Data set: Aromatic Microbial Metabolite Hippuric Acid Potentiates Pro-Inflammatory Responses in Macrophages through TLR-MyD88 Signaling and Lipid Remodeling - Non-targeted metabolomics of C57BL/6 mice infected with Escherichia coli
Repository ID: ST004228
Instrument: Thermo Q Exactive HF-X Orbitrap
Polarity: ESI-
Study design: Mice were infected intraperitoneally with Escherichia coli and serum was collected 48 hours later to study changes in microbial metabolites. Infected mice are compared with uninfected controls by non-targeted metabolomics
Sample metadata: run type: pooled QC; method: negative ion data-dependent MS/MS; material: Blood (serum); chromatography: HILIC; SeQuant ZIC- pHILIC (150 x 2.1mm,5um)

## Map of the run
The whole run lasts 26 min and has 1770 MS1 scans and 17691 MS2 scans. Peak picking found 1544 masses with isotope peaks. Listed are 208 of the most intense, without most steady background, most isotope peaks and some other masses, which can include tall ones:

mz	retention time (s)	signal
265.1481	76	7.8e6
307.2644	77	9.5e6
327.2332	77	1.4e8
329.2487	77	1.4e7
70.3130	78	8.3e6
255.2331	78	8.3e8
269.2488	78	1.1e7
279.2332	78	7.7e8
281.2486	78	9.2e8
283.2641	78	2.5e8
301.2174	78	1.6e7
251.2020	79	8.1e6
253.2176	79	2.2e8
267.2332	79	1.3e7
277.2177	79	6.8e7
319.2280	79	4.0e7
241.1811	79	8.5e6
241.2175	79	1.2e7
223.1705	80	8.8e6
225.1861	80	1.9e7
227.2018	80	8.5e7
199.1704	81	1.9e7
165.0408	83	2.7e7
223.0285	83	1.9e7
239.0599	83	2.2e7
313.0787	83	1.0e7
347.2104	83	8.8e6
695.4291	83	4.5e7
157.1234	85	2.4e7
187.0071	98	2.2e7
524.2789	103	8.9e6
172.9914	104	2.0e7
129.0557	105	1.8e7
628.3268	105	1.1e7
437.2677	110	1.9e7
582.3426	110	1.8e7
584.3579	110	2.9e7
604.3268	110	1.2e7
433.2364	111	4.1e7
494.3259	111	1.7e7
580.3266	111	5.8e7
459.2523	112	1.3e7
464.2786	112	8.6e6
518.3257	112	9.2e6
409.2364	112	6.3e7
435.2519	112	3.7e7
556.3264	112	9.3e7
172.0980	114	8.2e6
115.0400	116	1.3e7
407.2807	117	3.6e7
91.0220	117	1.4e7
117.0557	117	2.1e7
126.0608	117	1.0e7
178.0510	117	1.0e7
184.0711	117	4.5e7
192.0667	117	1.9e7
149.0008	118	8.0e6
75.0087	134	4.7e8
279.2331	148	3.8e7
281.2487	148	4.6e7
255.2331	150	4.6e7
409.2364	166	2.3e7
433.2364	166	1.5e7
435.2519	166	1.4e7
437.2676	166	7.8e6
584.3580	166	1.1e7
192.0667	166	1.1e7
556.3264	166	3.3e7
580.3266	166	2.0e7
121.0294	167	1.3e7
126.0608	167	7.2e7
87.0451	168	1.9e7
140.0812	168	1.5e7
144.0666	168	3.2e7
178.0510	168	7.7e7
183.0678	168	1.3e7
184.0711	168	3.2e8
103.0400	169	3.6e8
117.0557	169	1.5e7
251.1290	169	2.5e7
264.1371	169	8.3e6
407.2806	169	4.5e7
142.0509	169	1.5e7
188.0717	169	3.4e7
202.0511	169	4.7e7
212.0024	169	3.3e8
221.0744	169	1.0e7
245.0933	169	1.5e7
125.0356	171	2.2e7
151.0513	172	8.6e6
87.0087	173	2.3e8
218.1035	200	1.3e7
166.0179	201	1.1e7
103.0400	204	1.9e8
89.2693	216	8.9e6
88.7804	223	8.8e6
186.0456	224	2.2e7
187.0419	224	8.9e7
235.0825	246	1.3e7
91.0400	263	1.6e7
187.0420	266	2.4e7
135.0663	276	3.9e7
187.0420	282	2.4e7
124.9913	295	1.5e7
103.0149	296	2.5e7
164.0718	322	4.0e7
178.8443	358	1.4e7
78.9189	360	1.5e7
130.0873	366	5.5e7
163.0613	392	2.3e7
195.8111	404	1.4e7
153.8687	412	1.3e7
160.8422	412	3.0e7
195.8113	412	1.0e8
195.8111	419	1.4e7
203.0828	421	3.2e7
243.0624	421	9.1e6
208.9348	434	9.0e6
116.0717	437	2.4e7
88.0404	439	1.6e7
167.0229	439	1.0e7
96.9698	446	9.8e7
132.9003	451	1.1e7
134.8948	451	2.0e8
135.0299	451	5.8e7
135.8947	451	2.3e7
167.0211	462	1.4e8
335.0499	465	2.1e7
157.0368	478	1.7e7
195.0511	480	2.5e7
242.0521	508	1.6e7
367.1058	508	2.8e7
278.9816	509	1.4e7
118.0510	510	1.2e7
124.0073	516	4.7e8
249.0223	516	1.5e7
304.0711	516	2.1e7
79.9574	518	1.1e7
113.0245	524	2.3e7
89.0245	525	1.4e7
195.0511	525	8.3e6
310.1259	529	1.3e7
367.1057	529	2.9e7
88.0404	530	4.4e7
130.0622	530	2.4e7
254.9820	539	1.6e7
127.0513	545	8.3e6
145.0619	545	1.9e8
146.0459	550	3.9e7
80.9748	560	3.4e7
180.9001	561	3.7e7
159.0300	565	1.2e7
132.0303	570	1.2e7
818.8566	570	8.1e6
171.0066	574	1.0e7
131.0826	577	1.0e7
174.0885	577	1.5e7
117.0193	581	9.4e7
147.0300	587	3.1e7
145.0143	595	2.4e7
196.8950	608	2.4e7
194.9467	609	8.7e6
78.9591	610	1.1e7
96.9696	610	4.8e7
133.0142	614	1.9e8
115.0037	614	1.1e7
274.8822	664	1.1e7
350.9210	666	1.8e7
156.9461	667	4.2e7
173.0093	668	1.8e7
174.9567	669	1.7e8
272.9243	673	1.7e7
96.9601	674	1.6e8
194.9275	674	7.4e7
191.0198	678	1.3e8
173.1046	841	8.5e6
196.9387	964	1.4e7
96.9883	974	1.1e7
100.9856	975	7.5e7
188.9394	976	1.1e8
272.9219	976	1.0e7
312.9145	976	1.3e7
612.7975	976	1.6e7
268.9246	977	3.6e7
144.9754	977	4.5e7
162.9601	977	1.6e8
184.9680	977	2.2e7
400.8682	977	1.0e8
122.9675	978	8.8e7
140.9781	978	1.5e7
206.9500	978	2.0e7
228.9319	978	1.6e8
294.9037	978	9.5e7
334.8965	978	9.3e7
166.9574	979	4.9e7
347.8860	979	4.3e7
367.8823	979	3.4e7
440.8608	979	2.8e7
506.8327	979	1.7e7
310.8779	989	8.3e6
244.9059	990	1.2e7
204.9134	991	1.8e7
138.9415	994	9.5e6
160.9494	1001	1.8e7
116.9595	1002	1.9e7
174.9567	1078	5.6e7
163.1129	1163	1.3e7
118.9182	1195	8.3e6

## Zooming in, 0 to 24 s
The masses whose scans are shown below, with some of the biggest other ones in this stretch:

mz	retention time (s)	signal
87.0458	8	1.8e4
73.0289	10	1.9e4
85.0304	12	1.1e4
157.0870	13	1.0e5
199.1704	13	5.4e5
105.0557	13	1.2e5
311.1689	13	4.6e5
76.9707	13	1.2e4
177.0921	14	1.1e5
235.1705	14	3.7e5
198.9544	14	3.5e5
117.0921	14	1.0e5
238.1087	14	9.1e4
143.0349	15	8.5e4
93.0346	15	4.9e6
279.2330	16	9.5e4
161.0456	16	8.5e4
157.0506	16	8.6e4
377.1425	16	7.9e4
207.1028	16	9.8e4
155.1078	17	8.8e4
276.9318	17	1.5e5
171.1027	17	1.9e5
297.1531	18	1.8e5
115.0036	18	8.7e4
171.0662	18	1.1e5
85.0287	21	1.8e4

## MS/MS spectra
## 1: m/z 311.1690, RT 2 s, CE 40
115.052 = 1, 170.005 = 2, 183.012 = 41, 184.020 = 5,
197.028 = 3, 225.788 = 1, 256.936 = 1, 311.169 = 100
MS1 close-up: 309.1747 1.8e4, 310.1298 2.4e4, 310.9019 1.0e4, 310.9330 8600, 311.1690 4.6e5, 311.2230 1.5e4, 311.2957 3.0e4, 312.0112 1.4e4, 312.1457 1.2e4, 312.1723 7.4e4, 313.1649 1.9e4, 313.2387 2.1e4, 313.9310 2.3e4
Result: C17H27O3S-; most likely C17H28O3S as [M-H]-. No structure assigned.
Ranked candidates for C17H28O3S [M-H]-:
- 4-undecan-3-ylbenzenesulfonic acid, CCCCCCCCC(CC)c1ccc(S(=O)(=O)O)cc1: 0.13
- 4-undecan-6-ylbenzenesulfonic acid, CCCCCC(CCCCC)c1ccc(S(=O)(=O)O)cc1: 0.11
- C11-LAS, CCCCCCC(CCCC)c1ccc(S(=O)(=O)O)cc1: 0.07
- 4-undecan-2-ylbenzenesulfonic acid, CCCCCCCCCC(C)c1ccc(S(=O)(=O)O)cc1: 0.07
- none of these: 0.62
Peak assignments:
- m/z 311.169 C17H27O3S- precursor
- m/z 197.028 C9H9O3S- (loss of C8H18)
- m/z 184.020 C8H8O3S-•
- m/z 183.012 C8H7O3S- (loss of C9H20)

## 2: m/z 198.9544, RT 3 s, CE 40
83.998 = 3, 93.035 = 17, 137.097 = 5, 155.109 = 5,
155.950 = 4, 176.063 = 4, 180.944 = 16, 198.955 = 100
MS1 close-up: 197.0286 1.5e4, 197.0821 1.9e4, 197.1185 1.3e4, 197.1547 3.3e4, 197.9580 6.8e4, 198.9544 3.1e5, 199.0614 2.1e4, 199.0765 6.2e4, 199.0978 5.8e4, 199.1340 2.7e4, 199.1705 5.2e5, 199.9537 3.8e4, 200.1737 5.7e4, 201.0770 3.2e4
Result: Losses from the precursor: H2O to 180.944. No formula scored well. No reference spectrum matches. The spectrum may be mixed.

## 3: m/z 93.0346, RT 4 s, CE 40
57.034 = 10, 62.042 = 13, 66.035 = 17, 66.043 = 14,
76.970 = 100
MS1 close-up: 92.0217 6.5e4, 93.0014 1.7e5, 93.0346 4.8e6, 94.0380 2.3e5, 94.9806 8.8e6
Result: Ion formula probably C6H5O-. Some main peaks are unassigned, so the spectrum may be mixed.

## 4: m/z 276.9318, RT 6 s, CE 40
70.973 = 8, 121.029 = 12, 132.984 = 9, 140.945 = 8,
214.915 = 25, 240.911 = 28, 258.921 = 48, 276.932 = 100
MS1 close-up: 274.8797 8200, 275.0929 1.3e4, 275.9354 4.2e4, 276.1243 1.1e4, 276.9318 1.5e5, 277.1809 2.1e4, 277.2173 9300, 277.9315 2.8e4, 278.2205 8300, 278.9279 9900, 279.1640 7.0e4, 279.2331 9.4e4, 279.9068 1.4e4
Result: Losses from the precursor: H2O to 258.921, 2 H2O to 240.911. No formula scored well. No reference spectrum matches.

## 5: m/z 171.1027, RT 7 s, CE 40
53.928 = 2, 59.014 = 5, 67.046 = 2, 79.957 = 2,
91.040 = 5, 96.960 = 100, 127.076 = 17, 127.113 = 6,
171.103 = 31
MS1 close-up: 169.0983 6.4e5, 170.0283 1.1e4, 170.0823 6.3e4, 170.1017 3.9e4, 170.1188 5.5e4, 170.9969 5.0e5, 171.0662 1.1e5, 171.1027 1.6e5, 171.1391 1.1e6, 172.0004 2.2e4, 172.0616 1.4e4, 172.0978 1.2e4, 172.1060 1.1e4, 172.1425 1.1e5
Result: Ion formula probably C9H15O3-. The spectrum may be mixed.

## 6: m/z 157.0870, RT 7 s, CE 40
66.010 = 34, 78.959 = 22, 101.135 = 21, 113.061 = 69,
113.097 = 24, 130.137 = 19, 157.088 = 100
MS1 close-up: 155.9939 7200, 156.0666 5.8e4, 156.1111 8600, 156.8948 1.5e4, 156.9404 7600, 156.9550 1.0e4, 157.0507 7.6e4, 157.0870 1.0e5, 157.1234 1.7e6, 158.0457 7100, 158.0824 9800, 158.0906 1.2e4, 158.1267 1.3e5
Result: The ion is C8H13O3-. The spectrum may be mixed.

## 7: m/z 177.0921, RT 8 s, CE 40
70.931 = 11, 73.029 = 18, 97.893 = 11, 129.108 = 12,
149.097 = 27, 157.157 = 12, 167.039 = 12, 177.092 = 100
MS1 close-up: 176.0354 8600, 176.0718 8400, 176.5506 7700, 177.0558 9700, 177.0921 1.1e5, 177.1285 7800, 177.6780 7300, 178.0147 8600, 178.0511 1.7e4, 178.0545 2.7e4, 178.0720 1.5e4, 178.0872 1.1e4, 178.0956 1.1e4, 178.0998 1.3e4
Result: The ion is C11H13O2-.

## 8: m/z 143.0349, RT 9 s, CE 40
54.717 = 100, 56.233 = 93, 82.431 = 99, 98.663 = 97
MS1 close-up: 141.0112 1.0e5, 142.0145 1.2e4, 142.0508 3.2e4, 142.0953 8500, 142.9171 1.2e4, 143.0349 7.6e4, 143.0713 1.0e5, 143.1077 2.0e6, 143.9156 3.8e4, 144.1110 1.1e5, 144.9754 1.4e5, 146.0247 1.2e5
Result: Ion formula probably C6H7O4-. This ion alone may not settle the call. The spectrum may be mixed.

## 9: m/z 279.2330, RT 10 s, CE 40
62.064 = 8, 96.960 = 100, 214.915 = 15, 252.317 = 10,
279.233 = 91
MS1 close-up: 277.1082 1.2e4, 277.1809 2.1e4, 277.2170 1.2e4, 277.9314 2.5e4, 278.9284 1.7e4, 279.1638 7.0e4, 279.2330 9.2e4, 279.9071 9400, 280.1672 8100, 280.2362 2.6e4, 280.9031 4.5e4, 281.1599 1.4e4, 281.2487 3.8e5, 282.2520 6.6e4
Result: Ion formula probably C18H31O2-.

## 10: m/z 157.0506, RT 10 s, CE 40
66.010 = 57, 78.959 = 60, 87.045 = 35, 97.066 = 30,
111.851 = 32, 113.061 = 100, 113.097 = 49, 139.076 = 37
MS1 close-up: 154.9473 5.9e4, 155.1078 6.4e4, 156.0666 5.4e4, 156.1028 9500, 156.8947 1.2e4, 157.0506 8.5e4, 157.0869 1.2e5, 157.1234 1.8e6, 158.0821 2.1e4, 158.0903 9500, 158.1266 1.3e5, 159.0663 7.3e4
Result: Ion formula probably C7H9O4-. The spectrum may be mixed.

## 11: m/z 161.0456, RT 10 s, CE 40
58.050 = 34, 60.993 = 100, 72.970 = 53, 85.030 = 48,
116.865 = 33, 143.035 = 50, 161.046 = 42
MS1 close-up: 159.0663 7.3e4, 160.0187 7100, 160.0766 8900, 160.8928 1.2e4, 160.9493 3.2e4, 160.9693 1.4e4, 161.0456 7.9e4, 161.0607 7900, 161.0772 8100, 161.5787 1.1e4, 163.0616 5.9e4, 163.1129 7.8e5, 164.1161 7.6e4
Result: The ion is C6H9O5-.
Peak assignments:
- m/z 161.046 C6H9O5- precursor
- m/z 143.035 C6H7O4- (loss of H2O)
- m/z 85.030 C4H5O2- (loss of C2H4O3)
- m/z 60.993 CHO3- (loss of C5H8O2)

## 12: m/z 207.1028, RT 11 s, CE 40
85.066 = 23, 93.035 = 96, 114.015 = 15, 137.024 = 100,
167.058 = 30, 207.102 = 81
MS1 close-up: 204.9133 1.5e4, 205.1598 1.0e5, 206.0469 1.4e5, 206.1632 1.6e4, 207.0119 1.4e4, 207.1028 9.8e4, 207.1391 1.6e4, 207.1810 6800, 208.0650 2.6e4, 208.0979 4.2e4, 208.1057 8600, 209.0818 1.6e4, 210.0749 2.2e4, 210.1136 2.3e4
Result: C12H15O3-; most likely C12H16O3 as [M-H]-. No structure assigned.
Ranked candidates for C12H16O3 [M-H]-:
- Isoamyl salicylate, CC(C)CCOC(=O)c1ccccc1O: 0.32
- Amyl salicylate, CCCCCOC(=O)c1ccccc1O: 0.21
- 2-methylbutyl 2-hydroxybenzoate, CCC(C)COC(=O)c1ccccc1O: 0.04
- none of these: 0.43
Peak assignments:
- m/z 207.102 C12H15O3- precursor
- m/z 137.024 C7H5O3- (loss of C5H10)
- m/z 93.035 C6H5O- (loss of C6H10O2)
- m/z 85.066 C5H9O- (loss of C7H6O2)

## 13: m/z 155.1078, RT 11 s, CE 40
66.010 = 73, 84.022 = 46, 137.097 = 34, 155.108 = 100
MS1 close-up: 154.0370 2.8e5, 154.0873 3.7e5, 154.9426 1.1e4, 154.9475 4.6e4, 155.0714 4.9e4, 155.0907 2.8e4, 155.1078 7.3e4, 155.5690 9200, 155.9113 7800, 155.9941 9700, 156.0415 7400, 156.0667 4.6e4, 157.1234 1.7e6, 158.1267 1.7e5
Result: The ion is C9H15O2-. The spectrum may be mixed.
Peak assignments:
- m/z 155.108 C9H15O2- precursor
- m/z 137.097 C9H13O- (loss of H2O)

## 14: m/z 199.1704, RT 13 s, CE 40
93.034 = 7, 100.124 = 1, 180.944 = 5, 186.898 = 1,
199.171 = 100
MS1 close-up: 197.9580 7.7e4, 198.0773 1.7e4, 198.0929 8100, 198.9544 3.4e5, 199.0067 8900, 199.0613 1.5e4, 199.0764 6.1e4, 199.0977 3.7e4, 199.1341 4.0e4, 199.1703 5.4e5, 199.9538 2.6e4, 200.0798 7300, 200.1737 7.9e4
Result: C12H23O2-; most likely C12H24O2 as [M-H]-. No structure assigned.

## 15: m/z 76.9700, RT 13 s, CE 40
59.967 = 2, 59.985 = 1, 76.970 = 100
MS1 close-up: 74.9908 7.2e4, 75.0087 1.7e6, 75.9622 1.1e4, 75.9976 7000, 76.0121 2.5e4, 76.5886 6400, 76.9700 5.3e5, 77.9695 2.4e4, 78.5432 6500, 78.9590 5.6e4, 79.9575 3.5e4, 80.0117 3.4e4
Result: The ion is CHO2S-. Possibly formed in the source.

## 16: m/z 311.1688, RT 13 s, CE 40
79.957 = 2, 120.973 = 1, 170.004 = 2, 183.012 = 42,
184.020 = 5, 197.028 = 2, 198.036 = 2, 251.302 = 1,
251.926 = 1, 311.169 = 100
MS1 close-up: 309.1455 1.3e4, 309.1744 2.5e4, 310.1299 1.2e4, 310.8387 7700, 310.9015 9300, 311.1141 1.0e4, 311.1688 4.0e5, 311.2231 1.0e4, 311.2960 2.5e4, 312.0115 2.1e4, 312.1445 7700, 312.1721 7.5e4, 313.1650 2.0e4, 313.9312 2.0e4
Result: C17H27O3S-; most likely C17H28O3S as [M-H]-. No structure assigned. Class: Benzene and substituted derivatives.
Ranked candidates for C17H28O3S [M-H]-:
- 4-undecan-3-ylbenzenesulfonic acid, CCCCCCCCC(CC)c1ccc(S(=O)(=O)O)cc1: 0.13
- 4-undecan-6-ylbenzenesulfonic acid, CCCCCC(CCCCC)c1ccc(S(=O)(=O)O)cc1: 0.11
- C11-LAS, CCCCCCC(CCCC)c1ccc(S(=O)(=O)O)cc1: 0.07
- 4-undecan-2-ylbenzenesulfonic acid, CCCCCCCCCC(C)c1ccc(S(=O)(=O)O)cc1: 0.07
- none of these: 0.62
Peak assignments:
- m/z 311.169 C17H27O3S- precursor
- m/z 197.028 C9H9O3S- (loss of C8H18)
- m/z 184.020 C8H8O3S-•
- m/z 183.012 C8H7O3S- (loss of C9H20)

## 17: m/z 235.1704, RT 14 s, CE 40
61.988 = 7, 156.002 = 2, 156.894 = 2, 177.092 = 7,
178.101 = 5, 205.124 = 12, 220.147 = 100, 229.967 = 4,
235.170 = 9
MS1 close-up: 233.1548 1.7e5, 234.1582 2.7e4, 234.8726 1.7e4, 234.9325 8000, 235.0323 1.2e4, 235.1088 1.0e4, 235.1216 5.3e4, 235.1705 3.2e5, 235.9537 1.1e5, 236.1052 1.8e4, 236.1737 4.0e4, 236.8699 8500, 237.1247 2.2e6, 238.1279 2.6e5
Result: C15H23O2-; most likely C15H24O2 as [M-H]-. No structure assigned.
Ranked candidates for C15H24O2 [M-H]-:
- 2,6-di-tert-butyl-4-methoxyphenol, COc1cc(C(C)(C)C)c(O)c(C(C)(C)C)c1: 0.30
- 2,5-Di-tert-butyl-4-methoxyphenol, COc1cc(C(C)(C)C)c(O)cc1C(C)(C)C: 0.16
- none of these: 0.54
Peak assignments:
- m/z 235.170 C15H23O2- precursor
- m/z 220.147 C14H20O2-•
- m/z 205.124 C13H17O2- (loss of C2H6)
- m/z 177.092 C11H13O2- (loss of C4H10)

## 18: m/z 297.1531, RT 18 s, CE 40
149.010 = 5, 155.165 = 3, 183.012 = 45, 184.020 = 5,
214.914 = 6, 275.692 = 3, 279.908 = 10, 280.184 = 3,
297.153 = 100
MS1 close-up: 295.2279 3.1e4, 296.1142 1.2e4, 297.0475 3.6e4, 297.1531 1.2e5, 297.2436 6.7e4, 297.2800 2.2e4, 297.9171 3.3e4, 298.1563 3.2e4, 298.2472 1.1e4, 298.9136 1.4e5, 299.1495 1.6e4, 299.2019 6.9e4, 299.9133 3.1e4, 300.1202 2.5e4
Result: The ion is C16H25O3S-. A better scan would help confirm this. The spectrum may be mixed.
Peak assignments:
- m/z 297.153 C16H25O3S- precursor
- m/z 184.020 C8H8O3S-•
- m/z 183.012 C8H7O3S- (loss of C8H18)

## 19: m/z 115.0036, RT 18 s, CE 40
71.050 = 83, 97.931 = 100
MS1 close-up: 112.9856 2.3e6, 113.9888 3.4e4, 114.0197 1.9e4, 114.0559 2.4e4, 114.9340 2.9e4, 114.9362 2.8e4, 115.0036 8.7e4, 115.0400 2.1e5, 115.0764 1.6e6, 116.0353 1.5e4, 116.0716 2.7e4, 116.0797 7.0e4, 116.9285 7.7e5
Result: Ion formula probably C4H3O4-. The spectrum may be mixed.

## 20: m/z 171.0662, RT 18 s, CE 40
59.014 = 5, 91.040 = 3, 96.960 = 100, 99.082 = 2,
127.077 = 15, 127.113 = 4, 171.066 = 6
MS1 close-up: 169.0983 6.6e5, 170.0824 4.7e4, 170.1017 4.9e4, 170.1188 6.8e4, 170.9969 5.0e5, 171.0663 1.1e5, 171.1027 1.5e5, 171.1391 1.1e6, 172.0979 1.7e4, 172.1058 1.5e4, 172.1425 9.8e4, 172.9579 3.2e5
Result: The ion is C8H11O4-. The spectrum may be mixed.

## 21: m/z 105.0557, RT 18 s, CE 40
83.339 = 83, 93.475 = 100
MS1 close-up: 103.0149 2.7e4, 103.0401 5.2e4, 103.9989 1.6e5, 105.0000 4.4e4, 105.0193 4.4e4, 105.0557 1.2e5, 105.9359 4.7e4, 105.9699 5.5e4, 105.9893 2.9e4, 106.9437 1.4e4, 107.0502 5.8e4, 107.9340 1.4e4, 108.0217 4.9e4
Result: The ion is C4H9O3-. A better scan would help confirm this. Some main peaks are unassigned, so the spectrum may be mixed.

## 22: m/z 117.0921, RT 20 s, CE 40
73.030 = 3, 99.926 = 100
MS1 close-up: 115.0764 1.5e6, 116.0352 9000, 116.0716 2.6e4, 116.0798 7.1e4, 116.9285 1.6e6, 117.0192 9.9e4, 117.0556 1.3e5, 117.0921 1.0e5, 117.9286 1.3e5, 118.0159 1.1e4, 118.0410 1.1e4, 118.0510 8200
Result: Ion formula probably C6H13O2-. The spectrum may be mixed.

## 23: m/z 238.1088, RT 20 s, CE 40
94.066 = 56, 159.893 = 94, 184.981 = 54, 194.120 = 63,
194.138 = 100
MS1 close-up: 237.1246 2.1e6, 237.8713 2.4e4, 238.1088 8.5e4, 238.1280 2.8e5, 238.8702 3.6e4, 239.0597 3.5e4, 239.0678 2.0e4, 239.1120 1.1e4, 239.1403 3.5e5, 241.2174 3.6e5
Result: Ion formula probably C12H16NO4-. The spectrum may be mixed.

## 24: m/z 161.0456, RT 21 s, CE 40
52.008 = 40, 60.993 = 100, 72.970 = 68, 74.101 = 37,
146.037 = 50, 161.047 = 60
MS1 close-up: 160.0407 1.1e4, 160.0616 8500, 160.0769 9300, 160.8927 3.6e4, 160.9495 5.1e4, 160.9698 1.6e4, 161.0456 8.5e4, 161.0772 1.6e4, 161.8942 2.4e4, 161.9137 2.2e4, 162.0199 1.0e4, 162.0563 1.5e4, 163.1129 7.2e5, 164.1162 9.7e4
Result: The ion is C6H9O5-. The spectrum may be mixed.

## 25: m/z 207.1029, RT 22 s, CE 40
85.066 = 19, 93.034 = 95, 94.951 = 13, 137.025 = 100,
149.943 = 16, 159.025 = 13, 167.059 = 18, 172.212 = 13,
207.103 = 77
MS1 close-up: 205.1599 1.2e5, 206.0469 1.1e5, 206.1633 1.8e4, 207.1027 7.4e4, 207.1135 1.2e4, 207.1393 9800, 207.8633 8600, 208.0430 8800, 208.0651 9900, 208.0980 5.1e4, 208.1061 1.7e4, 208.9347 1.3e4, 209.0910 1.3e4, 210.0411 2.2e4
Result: C12H15O3-; most likely C12H16O3 as [M-H]-. No structure assigned.
Ranked candidates for C12H16O3 [M-H]-:
- Isoamyl salicylate, CC(C)CCOC(=O)c1ccccc1O: 0.31
- Amyl salicylate, CCCCCOC(=O)c1ccccc1O: 0.21
- 2-methylbutyl 2-hydroxybenzoate, CCC(C)COC(=O)c1ccccc1O: 0.04
- none of these: 0.44
Peak assignments:
- m/z 207.103 C12H15O3- precursor
- m/z 137.025 C7H5O3- (loss of C5H10)
- m/z 93.034 C6H5O- (loss of C6H10O2)
- m/z 85.066 C5H9O- (loss of C7H6O2)

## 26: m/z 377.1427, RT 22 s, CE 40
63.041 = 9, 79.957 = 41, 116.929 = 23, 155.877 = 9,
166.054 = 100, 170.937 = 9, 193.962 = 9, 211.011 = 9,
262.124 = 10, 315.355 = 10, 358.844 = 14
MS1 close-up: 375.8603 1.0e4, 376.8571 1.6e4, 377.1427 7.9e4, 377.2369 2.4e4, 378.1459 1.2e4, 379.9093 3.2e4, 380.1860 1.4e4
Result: Tentative formulas, best first: C12H29N2O7S2-, score 0.18. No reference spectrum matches.

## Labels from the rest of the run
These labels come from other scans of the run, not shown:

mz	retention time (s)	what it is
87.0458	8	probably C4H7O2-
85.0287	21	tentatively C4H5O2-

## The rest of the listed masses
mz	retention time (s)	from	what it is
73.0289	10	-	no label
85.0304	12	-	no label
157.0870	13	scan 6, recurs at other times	probably C8H13O3- (the spectrum may be mixed) (perhaps background, or a peak's tail)
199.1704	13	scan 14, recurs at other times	probably C12H24O2 [M-H]- (perhaps background, or a peak's tail)
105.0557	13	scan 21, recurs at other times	probably C4H9O3- (the spectrum may be mixed) (perhaps background, or a peak's tail)
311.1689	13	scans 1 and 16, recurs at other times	probably C17H28O3S [M-H]- (perhaps background, or a peak's tail)
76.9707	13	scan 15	probably CHO2S-
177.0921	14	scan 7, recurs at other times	probably C11H13O2- (perhaps background, or a peak's tail)
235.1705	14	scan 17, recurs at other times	probably C15H24O2 [M-H]- (perhaps background, or a peak's tail)
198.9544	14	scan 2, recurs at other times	no label (perhaps background, or a peak's tail)
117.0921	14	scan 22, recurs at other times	tentatively C6H13O2- (the spectrum may be mixed) (perhaps background, or a peak's tail)
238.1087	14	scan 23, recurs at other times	tentatively C12H16NO4- (the spectrum may be mixed) (perhaps background, or a peak's tail)
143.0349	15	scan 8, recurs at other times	tentatively C6H7O4- (the spectrum may be mixed) (perhaps background, or a peak's tail)
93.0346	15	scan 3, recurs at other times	tentatively C6H5O- (the spectrum may be mixed) (perhaps background, or a peak's tail)
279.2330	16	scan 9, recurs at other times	tentatively C18H31O2- (perhaps background, or a peak's tail)
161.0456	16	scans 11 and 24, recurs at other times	C6H9O5- (perhaps background, or a peak's tail)
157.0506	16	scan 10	tentatively C7H9O4- (the spectrum may be mixed)
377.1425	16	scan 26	no label
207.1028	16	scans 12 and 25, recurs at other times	probably C12H16O3 [M-H]- (perhaps background, or a peak's tail)
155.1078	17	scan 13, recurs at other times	C9H15O2- (the spectrum may be mixed) (perhaps background, or a peak's tail)
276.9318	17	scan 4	no label
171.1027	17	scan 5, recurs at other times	tentatively C9H15O3- (the spectrum may be mixed) (perhaps background, or a peak's tail)
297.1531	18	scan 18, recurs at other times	probably C16H25O3S- (the spectrum may be mixed) (perhaps background, or a peak's tail)
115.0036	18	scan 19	tentatively C4H3O4- (the spectrum may be mixed)
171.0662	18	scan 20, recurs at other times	probably C8H11O4- (the spectrum may be mixed) (perhaps background, or a peak's tail)